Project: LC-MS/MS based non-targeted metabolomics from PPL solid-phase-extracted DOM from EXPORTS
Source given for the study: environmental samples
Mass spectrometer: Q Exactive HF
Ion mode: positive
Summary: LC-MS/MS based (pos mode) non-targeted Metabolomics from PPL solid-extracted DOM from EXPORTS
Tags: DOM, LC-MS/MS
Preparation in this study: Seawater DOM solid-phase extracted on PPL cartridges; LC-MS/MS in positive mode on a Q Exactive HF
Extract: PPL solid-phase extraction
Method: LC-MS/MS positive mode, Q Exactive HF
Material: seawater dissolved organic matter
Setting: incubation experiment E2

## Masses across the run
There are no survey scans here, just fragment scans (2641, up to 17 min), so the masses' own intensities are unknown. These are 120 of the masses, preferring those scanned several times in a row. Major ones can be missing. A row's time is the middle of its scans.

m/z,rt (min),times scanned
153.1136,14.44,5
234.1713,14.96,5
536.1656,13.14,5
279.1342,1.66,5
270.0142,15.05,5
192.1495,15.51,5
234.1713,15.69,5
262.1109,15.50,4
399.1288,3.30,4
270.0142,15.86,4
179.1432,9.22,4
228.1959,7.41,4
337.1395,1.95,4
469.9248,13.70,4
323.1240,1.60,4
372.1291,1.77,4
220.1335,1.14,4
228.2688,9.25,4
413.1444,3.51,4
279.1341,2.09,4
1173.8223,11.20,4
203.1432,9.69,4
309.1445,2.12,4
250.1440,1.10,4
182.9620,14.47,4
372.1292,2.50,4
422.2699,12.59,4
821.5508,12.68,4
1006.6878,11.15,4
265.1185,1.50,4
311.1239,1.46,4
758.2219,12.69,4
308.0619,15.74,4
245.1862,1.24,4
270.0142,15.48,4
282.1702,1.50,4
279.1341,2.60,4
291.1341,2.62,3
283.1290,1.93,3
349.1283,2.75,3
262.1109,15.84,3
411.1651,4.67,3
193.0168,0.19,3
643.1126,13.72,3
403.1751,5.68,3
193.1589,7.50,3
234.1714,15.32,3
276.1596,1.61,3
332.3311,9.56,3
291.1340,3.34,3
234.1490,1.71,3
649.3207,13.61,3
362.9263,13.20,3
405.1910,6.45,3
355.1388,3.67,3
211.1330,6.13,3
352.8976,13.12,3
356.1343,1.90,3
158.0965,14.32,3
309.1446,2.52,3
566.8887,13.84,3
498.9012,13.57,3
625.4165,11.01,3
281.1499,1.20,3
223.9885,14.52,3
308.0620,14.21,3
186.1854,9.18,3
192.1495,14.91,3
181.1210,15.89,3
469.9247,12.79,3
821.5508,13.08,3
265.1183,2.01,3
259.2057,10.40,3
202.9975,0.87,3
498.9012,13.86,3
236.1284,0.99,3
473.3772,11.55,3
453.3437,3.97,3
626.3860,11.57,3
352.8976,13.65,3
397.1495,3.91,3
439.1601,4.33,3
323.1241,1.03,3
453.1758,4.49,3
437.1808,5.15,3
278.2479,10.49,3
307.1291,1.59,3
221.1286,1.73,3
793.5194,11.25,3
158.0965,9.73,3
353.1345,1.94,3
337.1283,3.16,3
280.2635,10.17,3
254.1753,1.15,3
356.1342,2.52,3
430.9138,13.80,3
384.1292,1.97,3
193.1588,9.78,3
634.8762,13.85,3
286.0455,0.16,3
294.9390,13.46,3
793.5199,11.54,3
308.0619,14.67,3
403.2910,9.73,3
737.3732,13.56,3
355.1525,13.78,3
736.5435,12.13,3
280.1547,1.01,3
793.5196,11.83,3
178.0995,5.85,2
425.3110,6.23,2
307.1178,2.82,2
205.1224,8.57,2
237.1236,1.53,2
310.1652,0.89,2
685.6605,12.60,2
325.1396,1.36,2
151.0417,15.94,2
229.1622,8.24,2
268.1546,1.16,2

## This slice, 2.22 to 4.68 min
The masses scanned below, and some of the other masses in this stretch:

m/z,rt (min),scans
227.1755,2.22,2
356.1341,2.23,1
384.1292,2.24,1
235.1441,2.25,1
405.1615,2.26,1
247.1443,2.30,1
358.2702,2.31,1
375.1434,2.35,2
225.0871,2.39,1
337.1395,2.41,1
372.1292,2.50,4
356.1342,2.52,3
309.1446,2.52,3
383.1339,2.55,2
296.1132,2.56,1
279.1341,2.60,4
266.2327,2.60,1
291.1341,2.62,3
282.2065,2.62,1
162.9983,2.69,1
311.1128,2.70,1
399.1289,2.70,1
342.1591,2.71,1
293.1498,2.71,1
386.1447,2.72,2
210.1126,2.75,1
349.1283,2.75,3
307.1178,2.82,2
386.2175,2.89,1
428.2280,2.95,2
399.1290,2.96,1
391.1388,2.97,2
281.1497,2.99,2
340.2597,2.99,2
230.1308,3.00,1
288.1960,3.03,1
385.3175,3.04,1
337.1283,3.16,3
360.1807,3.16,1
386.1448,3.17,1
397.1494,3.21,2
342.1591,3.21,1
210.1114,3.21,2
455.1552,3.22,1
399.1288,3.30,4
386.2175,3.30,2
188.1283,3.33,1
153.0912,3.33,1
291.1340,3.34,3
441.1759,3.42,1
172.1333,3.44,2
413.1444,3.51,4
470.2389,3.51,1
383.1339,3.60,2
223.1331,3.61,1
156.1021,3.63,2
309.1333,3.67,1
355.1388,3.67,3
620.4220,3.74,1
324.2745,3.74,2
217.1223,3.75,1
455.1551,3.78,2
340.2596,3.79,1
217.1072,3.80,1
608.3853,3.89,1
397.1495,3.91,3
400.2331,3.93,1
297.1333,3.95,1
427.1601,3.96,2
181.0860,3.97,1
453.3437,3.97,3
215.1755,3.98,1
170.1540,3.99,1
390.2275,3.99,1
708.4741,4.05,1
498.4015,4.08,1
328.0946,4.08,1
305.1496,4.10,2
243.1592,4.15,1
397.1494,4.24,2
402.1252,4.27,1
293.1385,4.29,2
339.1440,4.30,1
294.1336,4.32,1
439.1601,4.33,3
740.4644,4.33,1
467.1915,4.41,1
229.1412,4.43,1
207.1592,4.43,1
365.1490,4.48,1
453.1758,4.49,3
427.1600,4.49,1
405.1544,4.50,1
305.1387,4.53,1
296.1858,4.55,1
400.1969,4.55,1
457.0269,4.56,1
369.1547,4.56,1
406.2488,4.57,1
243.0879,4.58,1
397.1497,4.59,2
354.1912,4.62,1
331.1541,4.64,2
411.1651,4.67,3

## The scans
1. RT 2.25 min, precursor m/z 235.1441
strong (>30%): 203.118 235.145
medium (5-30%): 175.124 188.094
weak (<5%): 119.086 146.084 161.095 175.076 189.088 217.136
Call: Ion formula C13H19N2O2+; adduct and structure open. Estimated probability 0.96.
Annotated peaks:
- m/z 235.145 C13H19N2O2+ (precursor)
- m/z 203.118 C12H15N2O+ (CH4O lost)
- m/z 175.124 C11H15N2+ (C2H4O2 lost)

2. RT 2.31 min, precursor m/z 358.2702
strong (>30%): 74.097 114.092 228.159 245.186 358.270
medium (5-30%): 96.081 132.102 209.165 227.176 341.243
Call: C18H36N3O4+; most likely C18H35N3O4 as [M+H]+. No structure assigned. Estimated probability 0.98.
Annotated peaks:
- m/z 358.270 C18H36N3O4+ (precursor)
- m/z 245.186 C12H25N2O3+ (C6H11NO lost)
- m/z 228.159 C12H22NO3+ (C6H14N2O lost)
- m/z 227.176 C12H23N2O2+ (C6H13NO2 lost)
- m/z 209.165 C12H21N2O+ (C6H15NO3 lost)
- m/z 132.102 C6H14NO2+
- m/z 114.092 C6H12NO+
- m/z 96.081 C6H10N+
- m/z 74.097 C4H12N+
Chance of each structure for C18H35N3O4 [M+H]+:
- 6-[6-(6-aminohexanoylamino)hexanoylamino]hexanoic acid, NCCCCCC(=O)NCCCCCC(=O)NCCCCCC(=O)O, p=0.43
- not listed, p=0.57

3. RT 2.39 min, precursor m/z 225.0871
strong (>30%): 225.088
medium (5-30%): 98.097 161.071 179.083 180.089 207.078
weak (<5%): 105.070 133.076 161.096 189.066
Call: Ion formula C10H13N2O4+; adduct and structure open. Estimated probability 0.99.
Annotated peaks:
- m/z 225.088 C10H13N2O4+ (precursor)
- m/z 207.078 C10H11N2O3+ (H2O lost)
- m/z 189.066 C10H9N2O2+ (2 H2O lost)
- m/z 179.083 C9H11N2O2+ (CH2O2 lost)
- m/z 161.071 C9H9N2O+ (CH2O2 + H2O lost)
- m/z 133.076 C8H9N2+ (C2H4O4 lost)
- m/z 105.070 C8H9+ (C2H4N2O4 lost)
Chance of each structure for C10H12N2O4 [M+H]+:
- 3-[5-(2-carboxyethyl)pyrazin-2-yl]propanoic acid, O=C(O)CCc1cnc(CCC(=O)O)cn1, p=0.21
- not listed, p=0.79

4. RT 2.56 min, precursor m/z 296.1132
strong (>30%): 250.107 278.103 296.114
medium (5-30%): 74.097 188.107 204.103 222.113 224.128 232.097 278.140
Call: Ion formula C14H18NO6+; adduct and structure open. Estimated probability 1.00.
Annotated peaks:
- m/z 296.114 C14H18NO6+ (precursor)
- m/z 278.103 C14H16NO5+ (H2O lost)
- m/z 250.107 C13H16NO4+ (CH2O2 lost)
- m/z 232.097 C13H14NO3+ (CH2O2 + H2O lost)
- m/z 224.128 C12H18NO3+ (C2O3 lost)
- m/z 222.113 C12H16NO3+ (C2H2O3 lost)
- m/z 204.103 C12H14NO2+ (C2H4O4 lost)
- m/z 188.107 C12H14NO+ (C2H4O5 lost)
- m/z 74.097 C4H12N+

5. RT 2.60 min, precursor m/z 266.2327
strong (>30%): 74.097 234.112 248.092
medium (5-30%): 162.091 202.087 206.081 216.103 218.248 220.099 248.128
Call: Tentative composition C13H32NO4+. This spectrum alone may not be enough to confirm it.

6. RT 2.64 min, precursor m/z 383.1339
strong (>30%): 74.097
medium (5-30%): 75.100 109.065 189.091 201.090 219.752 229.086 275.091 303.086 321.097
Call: C18H23O9+; most likely C18H22O9 as [M+H]+. No structure assigned.

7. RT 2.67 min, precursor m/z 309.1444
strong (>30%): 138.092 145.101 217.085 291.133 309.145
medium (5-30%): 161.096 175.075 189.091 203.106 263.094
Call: Tentative composition C15H21N2O5+. A better scan would help confirm this. Estimated probability 0.76.
Annotated peaks:
- m/z 309.145 C15H21N2O5+ (precursor)
- m/z 189.091 C12H13O2+ (C3H8N2O3 lost)
- m/z 161.096 C11H13O+ (C4H8N2O4 lost)
- m/z 145.101 C11H13+ (C4H8N2O5 lost)
- m/z 138.092 C8H12NO+ (C7H9NO4 lost)

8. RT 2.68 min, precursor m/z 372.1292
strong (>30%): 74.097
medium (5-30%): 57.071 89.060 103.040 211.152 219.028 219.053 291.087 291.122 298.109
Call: Tentative composition C16H22NO9+. Estimated probability 0.52.
Annotated peaks:
- m/z 291.087 C15H15O6+
- m/z 103.040 C4H7O3+
- m/z 89.060 C4H9O2+
- m/z 57.071 C4H9+

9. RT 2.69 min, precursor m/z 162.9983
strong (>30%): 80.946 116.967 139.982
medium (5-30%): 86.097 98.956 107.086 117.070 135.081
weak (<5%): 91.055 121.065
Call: Reads as inorganic or metal-containing ion. A better scan would help confirm this. Estimated probability 0.78.

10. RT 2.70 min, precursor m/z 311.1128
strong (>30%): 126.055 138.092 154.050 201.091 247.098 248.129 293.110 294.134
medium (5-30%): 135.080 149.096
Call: C15H19O7+; most likely C15H18O7 as [M+H]+. No structure assigned. Estimated probability 0.82.
Annotated peaks:
- m/z 247.098 C14H15O4+ (CH2O2 + H2O lost)
- m/z 201.091 C13H13O2+ (C2H6O5 lost)
- m/z 149.096 C10H13O+ (C5H6O6 lost)
- m/z 135.080 C9H11O+ (C6H8O6 lost)

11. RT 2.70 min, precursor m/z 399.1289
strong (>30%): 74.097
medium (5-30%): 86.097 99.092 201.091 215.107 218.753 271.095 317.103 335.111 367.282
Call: By mass alone: 99.092 C5H11N2+, 86.097 C5H12N+, 74.097 C4H12N+. Formula: undetermined. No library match.

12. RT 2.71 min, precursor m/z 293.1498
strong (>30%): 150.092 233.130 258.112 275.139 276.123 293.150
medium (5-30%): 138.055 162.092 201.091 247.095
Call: Ion formula C15H21N2O4+; adduct and structure open. Estimated probability 0.98.
Annotated peaks:
- m/z 293.150 C15H21N2O4+ (precursor)
- m/z 276.123 C15H18NO4+ (NH3 lost)
- m/z 258.112 C15H16NO3+ (H2O + NH3 lost)
- m/z 233.130 C13H17N2O2+ (C2H4O2 lost)
- m/z 201.091 C13H13O2+ (C2H8N2O2 lost)
- m/z 162.092 C10H12NO+ (C5H9NO3 lost)
- m/z 150.092 C9H12NO+ (C6H9NO3 lost)
- m/z 138.055 C7H8NO2+ (C8H13NO2 lost)
Chance of each structure for C15H20N2O4 [M+H]+:
- Bripiodionen, CC(C)C1OC(=C2C(=O)C(CC(N)=O)N=C2O)C=CC1C, p=0.11
- Epiderstatin, CC1CC(C)C(O)=NC1=CC(=O)CC1CC(=O)N=C(O)C1, p=0.11
- not listed, p=0.78

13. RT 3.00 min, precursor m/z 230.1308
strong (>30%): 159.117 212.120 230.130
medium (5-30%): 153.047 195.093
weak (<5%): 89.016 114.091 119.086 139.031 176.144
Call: Precursor loses H2O to 212.120, H2O + NH3 to 195.093. Formula: undetermined. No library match.

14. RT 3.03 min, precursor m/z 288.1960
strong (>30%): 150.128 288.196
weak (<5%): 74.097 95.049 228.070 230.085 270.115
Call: Ion formula C18H26NO2+; adduct and structure open. Estimated probability 0.99.
Annotated peaks:
- m/z 288.196 C18H26NO2+ (precursor)
- m/z 150.128 C10H16N+ (C8H10O2 lost)

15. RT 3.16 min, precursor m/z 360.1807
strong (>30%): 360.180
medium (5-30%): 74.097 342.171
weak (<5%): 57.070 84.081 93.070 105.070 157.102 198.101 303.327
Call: Tentative composition C20H26NO5+. Estimated probability 0.60.
Annotated peaks:
- m/z 360.180 C20H26NO5+ (precursor)
- m/z 342.171 C20H24NO4+ (H2O lost)
- m/z 157.102 C12H13+
- m/z 105.070 C8H9+
- m/z 84.081 C5H10N+
- m/z 74.097 C4H12N+
- m/z 57.070 C4H9+
Chance of each structure for C20H25NO5 [M+H]+:
- CCN(CC)Cc1c(O)ccc(C(=O)COc2cccc(OC)c2)c1O, p=0.35
- not listed, p=0.65

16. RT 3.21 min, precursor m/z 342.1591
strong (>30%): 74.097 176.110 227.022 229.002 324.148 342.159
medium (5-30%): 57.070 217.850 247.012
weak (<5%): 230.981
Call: By mass alone: 74.097 C4H12N+, 57.070 C4H9+. Formula: undetermined. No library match.

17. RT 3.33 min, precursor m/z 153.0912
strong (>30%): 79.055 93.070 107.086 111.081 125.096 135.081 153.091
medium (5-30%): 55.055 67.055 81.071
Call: Ion formula C9H13O2+; adduct and structure open. Possibly formed in the source. Estimated probability 1.00.
Annotated peaks:
- m/z 153.091 C9H13O2+ (precursor)
- m/z 135.081 C9H11O+ (H2O lost)
- m/z 125.096 C8H13O+ (CO lost)
- m/z 111.081 C7H11O+ (C2H2O lost)
- m/z 107.086 C8H11+ (CH2O2 lost)
- m/z 93.070 C7H9+ (C2H4O2 lost)
- m/z 81.071 C6H9+ (C3H4O2 lost)
- m/z 79.055 C6H7+ (C3H6O2 lost)
- m/z 67.055 C5H7+ (C4H6O2 lost)
- m/z 55.055 C4H7+ (C5H6O2 lost)

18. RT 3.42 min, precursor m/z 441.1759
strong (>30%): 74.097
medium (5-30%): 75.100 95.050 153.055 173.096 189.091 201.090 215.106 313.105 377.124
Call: Tentative composition C21H29O10+. Much of the strong signal is not assigned to this ion.

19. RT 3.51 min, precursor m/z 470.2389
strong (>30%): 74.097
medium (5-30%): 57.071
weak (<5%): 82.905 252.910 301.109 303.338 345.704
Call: By mass alone: 74.097 C4H12N+. Ranked ion formulas (unconfirmed): C23H36NO9+ 0.35. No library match.

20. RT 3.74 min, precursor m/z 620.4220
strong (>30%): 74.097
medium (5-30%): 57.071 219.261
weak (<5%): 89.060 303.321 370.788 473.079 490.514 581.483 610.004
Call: By mass alone: 74.097 C4H12N+, 57.071 C4H9+. Formula: undetermined. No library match.

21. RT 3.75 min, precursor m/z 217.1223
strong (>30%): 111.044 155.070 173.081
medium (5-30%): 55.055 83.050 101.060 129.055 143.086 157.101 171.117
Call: Ion formula C14H17O2+; adduct and structure open. Estimated probability 0.99.
Annotated peaks:
- m/z 171.117 C13H15+ (CH2O2 lost)
- m/z 157.101 C12H13+ (C2H4O2 lost)
- m/z 143.086 C11H11+ (C3H6O2 lost)
- m/z 111.044 C6H7O2+ (C8H10 lost)
- m/z 101.060 C5H9O2+ (C9H8 lost)
- m/z 83.050 C5H7O+ (C9H10O lost)
- m/z 55.055 C4H7+ (C10H10O2 lost)

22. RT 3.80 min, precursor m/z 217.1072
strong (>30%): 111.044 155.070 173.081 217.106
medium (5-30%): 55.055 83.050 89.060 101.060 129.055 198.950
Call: C10H17O5+; most likely C10H16O5 as [M+H]+. No structure assigned. Estimated probability 0.87.
Annotated peaks:
- m/z 217.106 C10H17O5+ (precursor)
- m/z 173.081 C8H13O4+ (C2H4O lost)
- m/z 155.070 C8H11O3+ (C2H6O2 lost)
- m/z 129.055 C6H9O3+ (C4H8O2 lost)
- m/z 111.044 C6H7O2+ (C4H10O3 lost)
- m/z 101.060 C5H9O2+ (C5H8O3 lost)
- m/z 89.060 C4H9O2+ (C6H8O3 lost)
- m/z 83.050 C5H7O+ (C5H10O4 lost)
- m/z 55.055 C4H7+ (C6H10O5 lost)

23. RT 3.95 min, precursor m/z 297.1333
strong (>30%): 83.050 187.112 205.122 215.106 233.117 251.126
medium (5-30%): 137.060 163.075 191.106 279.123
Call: C15H21O6+; most likely C15H20O6 as [M+H]+. No structure assigned. Estimated probability 0.97.
Annotated peaks:
- m/z 279.123 C15H19O5+ (H2O lost)
- m/z 233.117 C14H17O3+ (CH2O2 + H2O lost)
- m/z 215.106 C14H15O2+
- m/z 205.122 C13H17O2+ (C2H4O4 lost)
- m/z 187.112 C13H15O+ (C2H6O5 lost)
- m/z 163.075 C10H11O2+ (C5H10O4 lost)
- m/z 137.060 C8H9O2+ (C7H12O4 lost)
- m/z 83.050 C5H7O+

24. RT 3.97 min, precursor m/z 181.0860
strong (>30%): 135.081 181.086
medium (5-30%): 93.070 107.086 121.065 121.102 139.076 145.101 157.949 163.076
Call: Ion formula C10H13O3+; adduct and structure open. Estimated probability 1.00.
Annotated peaks:
- m/z 181.086 C10H13O3+ (precursor)
- m/z 163.076 C10H11O2+ (H2O lost)
- m/z 139.076 C8H11O2+ (C2H2O lost)
- m/z 135.081 C9H11O+ (CH2O2 lost)
- m/z 121.065 C8H9O+ (C2H4O2 lost)
- m/z 107.086 C8H11+ (C2H2O3 lost)
- m/z 93.070 C7H9+ (C3H4O3 lost)

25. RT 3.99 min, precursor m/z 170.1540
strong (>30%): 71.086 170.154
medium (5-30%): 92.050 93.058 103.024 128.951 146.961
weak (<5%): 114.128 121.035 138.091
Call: Ion formula C10H20NO+; adduct and structure open. Possibly formed in the source.

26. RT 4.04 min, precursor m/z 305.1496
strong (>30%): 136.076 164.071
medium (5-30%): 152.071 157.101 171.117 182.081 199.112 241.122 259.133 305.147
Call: Ion formula C16H21N2O4+; adduct and structure open. Estimated probability 1.00.
Annotated peaks:
- m/z 199.112 C14H15O+ (C2H6N2O3 lost)
- m/z 182.081 C9H12NO3+ (C7H9NO lost)
- m/z 171.117 C13H15+ (C3H6N2O4 lost)
- m/z 164.071 C9H10NO2+ (C7H11NO2 lost)
- m/z 157.101 C12H13+ (C4H8N2O4 lost)
- m/z 152.071 C8H10NO2+ (C8H11NO2 lost)
- m/z 136.076 C8H10NO+ (C8H11NO3 lost)

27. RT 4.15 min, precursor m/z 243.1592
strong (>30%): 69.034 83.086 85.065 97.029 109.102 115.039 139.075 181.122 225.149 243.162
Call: C13H23O4+; most likely C13H22O4 as [M+H]+. No structure assigned. Estimated probability 0.79.
Annotated peaks:
- m/z 243.162 C13H23O4+ (precursor)
- m/z 225.149 C13H21O3+ (H2O lost)
- m/z 181.122 C11H17O2+ (C2H6O2 lost)
- m/z 139.075 C8H11O2+ (C5H12O2 lost)
- m/z 115.039 C5H7O3+ (C8H16O lost)
- m/z 109.102 C8H13+ (C5H10O4 lost)
- m/z 97.029 C5H5O2+ (C8H18O2 lost)
- m/z 85.065 C5H9O+ (C8H14O3 lost)
- m/z 83.086 C6H11+ (C7H12O4 lost)
- m/z 69.034 C4H5O+ (C9H18O3 lost)

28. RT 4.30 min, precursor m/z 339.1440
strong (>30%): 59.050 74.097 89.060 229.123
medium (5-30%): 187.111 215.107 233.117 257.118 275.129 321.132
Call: C17H23O7+; most likely C17H22O7 as [M+H]+. No structure assigned. Estimated probability 0.95.
Annotated peaks:
- m/z 275.129 C16H19O4+ (CH2O2 + H2O lost)
- m/z 257.118 C16H17O3+
- m/z 229.123 C15H17O2+ (C2H6O5 lost)
- m/z 215.107 C14H15O2+ (C3H8O5 lost)
- m/z 187.111 C13H15O+ (C4H8O6 lost)
- m/z 89.060 C4H9O2+
- m/z 59.050 C3H7O+

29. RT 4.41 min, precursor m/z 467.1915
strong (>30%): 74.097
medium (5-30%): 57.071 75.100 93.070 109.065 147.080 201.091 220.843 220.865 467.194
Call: By mass alone: 109.065 C7H9O+, 93.070 C7H9+, 74.097 C4H12N+. Formula: undetermined. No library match.

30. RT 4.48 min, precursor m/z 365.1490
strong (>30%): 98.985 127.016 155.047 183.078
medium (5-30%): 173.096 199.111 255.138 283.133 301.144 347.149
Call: Ion formula C12H31O8P2+; adduct and structure open. Estimated probability 1.00.
Annotated peaks:
- m/z 183.078 C6H16O4P+ (C6H15O4P lost)
- m/z 173.096 C12H13O+
- m/z 155.047 C4H12O4P+
- m/z 127.016 C2H8O4P+
- m/z 98.985 H4O4P+

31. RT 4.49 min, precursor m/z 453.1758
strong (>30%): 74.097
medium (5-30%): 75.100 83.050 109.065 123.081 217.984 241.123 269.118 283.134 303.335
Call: Tentative composition C22H29O10+. Much of the strong signal is not assigned to this ion.

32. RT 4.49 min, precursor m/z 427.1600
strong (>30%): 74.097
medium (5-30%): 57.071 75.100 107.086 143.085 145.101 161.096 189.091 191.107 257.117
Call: Ion formula C20H27O10+; adduct and structure open. Another ion of the same compound would help confirm this. Much of the strong signal is not assigned to this ion.

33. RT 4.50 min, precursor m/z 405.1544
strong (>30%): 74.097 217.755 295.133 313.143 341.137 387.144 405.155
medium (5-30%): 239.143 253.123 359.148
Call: Tentative composition C21H25O8+.

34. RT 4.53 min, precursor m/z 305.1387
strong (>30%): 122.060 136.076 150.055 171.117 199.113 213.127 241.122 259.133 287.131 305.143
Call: Ion formula C17H21O5+; adduct and structure open. Estimated probability 0.93.
Annotated peaks:
- m/z 305.143 C17H21O5+ (precursor)
- m/z 259.133 C16H19O3+ (CH2O2 lost)
- m/z 241.122 C16H17O2+ (CH2O2 + H2O lost)
- m/z 213.127 C15H17O+ (C2H4O4 lost)
- m/z 199.113 C14H15O+ (C3H6O4 lost)
- m/z 171.117 C13H15+ (C4H6O5 lost)

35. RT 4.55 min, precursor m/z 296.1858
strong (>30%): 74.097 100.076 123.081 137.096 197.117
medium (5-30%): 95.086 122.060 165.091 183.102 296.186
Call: Ion formula C16H26NO4+; adduct and structure open. Estimated probability 0.99.
Annotated peaks:
- m/z 296.186 C16H26NO4+ (precursor)
- m/z 197.117 C11H17O3+ (C5H9NO lost)
- m/z 183.102 C10H15O3+ (C6H11NO lost)
- m/z 165.091 C10H13O2+ (C6H13NO2 lost)
- m/z 137.096 C9H13O+ (C7H13NO3 lost)
- m/z 123.081 C8H11O+ (C8H15NO3 lost)
- m/z 122.060 C7H8NO+ (C9H18O3 lost)
- m/z 100.076 C5H10NO+ (C11H16O3 lost)
- m/z 95.086 C7H11+
- m/z 74.097 C4H12N+

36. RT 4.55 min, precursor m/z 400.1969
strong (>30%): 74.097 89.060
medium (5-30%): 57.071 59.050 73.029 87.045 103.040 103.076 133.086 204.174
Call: Ion formula C19H30NO8+; adduct and structure open. Estimated probability 0.96.
Annotated peaks:
- m/z 204.174 C14H22N+ (C5H8O8 lost)
- m/z 133.086 C6H13O3+
- m/z 103.076 C5H11O2+
- m/z 103.040 C4H7O3+
- m/z 89.060 C4H9O2+
- m/z 87.045 C4H7O2+
- m/z 73.029 C3H5O2+
- m/z 59.050 C3H7O+
- m/z 57.071 C4H9+

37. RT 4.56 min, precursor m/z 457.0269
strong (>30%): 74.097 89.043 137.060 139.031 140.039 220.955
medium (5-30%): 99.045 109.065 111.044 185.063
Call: By mass alone: 111.044 C6H7O2+, 109.065 C7H9O+, 99.045 C5H7O2+, 74.097 C4H12N+. Formula: undetermined. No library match.

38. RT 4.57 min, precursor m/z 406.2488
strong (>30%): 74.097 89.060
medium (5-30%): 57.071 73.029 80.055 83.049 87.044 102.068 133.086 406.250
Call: By mass alone: 133.086 C6H13O3+, 89.060 C4H9O2+, 87.044 C4H7O2+, 83.049 C5H7O+, 74.097 C4H12N+, 73.029 C3H5O2+. Possible markers: 133.086 (polyethylene glycol unit), 89.060 (polyethylene glycol unit). Formula: undetermined. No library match.

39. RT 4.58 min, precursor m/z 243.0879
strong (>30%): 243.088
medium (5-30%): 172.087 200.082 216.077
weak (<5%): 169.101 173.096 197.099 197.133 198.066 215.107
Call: Tentatively lumichrome, Cc1cc2nc3[nH]c(=O)[nH]c(=O)c3nc2cc1C (C12H10N4O2, [M+H]+). Estimated probability 0.67. Class: Pteridines and derivatives.
Annotated peaks:
- m/z 243.088 C12H11N4O2+ (precursor)
- m/z 216.077 C11H10N3O2+ (HCN lost)
- m/z 200.082 C11H10N3O+ (HNCO lost)
- m/z 198.066 C11H8N3O+ (CH3NO lost)
- m/z 172.087 C10H10N3+ (C2HNO2 lost)
Chance of each structure for C12H10N4O2 [M+H]+:
- lumichrome, Cc1cc2nc3[nH]c(=O)[nH]c(=O)c3nc2cc1C, p=0.67
- 8,9-dimethyl-1H-pyrimido[5,4-c]cinnoline-2,4-dione, Cc1cc2nnc3c(=O)[nH]c(=O)[nH]c3c2cc1C, p=0.07
- not listed, p=0.26

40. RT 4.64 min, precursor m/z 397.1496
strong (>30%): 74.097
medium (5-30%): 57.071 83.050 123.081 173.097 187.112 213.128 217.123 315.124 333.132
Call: C19H25O9+; most likely C19H24O9 as [M+H]+. No structure assigned. Estimated probability 0.88.
Annotated peaks:
- m/z 315.124 C18H19O5+
- m/z 217.123 C14H17O2+ (C5H8O7 lost)
- m/z 213.128 C15H17O+ (C4H8O8 lost)
- m/z 187.112 C13H15O+
- m/z 173.097 C12H13O+
- m/z 123.081 C8H11O+
- m/z 83.050 C5H7O+
- m/z 57.071 C4H9+

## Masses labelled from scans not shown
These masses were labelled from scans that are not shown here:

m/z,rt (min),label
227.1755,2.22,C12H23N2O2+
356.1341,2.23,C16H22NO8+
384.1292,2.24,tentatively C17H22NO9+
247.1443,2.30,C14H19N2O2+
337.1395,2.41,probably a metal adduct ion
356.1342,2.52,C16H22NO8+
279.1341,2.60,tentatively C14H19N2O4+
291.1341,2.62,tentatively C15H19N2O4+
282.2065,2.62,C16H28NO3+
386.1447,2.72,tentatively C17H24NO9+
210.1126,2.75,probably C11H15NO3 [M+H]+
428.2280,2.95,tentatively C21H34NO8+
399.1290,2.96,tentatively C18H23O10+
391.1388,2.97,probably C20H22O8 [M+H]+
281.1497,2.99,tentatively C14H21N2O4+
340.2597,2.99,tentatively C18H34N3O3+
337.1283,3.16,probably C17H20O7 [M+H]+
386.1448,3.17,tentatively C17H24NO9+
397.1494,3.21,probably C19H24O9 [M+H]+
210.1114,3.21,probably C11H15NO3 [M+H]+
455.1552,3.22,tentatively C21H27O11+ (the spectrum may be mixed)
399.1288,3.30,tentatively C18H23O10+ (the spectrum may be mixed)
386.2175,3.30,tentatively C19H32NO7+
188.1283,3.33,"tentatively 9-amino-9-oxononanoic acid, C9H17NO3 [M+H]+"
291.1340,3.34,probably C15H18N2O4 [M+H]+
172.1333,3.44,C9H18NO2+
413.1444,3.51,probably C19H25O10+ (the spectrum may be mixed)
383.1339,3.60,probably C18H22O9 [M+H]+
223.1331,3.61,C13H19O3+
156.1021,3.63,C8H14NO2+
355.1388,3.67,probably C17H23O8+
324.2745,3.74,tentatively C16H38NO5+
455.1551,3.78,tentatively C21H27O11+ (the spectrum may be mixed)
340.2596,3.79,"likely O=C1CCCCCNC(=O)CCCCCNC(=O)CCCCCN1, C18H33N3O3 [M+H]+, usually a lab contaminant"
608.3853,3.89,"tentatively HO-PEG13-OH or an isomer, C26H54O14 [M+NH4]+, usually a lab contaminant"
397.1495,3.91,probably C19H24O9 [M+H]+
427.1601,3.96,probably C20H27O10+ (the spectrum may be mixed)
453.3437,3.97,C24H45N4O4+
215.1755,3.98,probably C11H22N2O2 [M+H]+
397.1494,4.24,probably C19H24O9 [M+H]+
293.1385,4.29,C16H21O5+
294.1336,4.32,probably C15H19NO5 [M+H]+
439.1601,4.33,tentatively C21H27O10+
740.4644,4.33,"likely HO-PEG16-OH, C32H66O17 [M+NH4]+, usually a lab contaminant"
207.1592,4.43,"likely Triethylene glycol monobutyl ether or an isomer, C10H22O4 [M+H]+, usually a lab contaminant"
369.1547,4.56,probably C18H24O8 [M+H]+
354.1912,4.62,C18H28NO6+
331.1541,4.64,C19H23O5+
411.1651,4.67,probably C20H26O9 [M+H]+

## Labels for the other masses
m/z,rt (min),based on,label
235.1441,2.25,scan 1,C13H19N2O2+
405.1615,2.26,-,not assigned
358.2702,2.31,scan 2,probably C18H35N3O4 [M+H]+
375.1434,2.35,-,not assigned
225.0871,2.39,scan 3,C10H13N2O4+
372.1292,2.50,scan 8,tentatively C16H22NO9+
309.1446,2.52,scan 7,tentatively C15H21N2O5+
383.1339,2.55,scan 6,probably C18H22O9 [M+H]+
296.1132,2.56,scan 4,C14H18NO6+
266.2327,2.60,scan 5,tentatively C13H32NO4+
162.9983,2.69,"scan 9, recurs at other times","probably an inorganic or metal-containing ion (perhaps background, or a peak's tail)"
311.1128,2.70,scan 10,probably C15H18O7 [M+H]+
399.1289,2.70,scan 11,not assigned
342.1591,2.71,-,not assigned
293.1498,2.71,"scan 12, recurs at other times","C15H21N2O4+ (perhaps background, or a peak's tail)"
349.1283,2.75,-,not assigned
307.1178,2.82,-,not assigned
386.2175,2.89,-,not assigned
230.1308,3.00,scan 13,not assigned
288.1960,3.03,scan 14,C18H26NO2+
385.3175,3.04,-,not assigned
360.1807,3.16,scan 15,tentatively C20H26NO5+
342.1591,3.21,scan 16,not assigned
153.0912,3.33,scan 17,C9H13O2+
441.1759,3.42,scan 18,tentatively C21H29O10+ (the spectrum may be mixed)
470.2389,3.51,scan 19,not assigned
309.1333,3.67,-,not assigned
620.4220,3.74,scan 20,not assigned
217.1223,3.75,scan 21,C14H17O2+
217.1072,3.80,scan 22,probably C10H16O5 [M+H]+
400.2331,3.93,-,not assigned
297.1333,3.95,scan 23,probably C15H20O6 [M+H]+
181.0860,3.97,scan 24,C10H13O3+
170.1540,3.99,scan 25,probably C10H20NO+
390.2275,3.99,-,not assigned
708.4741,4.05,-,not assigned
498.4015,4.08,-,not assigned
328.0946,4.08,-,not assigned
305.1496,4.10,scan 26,C16H21N2O4+
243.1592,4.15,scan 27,probably C13H22O4 [M+H]+
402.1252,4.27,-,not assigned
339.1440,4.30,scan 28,probably C17H22O7 [M+H]+
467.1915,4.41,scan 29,not assigned
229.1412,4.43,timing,"probably [M+Na]+ of the molecule that gives 207.1592 (likely Triethylene glycol monobutyl ether or an isomer), usually a lab contaminant"
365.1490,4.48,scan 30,C12H31O8P2+
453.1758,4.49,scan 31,tentatively C22H29O10+ (the spectrum may be mixed)
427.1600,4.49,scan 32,probably C20H27O10+ (the spectrum may be mixed)
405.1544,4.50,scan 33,tentatively C21H25O8+
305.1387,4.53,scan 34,C17H21O5+
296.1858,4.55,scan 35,C16H26NO4+
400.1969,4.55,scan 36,C19H30NO8+
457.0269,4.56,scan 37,not assigned
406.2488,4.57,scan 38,not assigned
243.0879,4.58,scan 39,"tentatively lumichrome, C12H10N4O2 [M+H]+"
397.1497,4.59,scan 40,probably C19H24O9 [M+H]+

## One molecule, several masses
- At 4.43 min, 2 masses probably come from one molecule, likely Triethylene glycol monobutyl ether or an isomer (C10H22O4), usually a lab contaminant: 207.1592 [M+H]+ and 229.1412 [M+Na]+.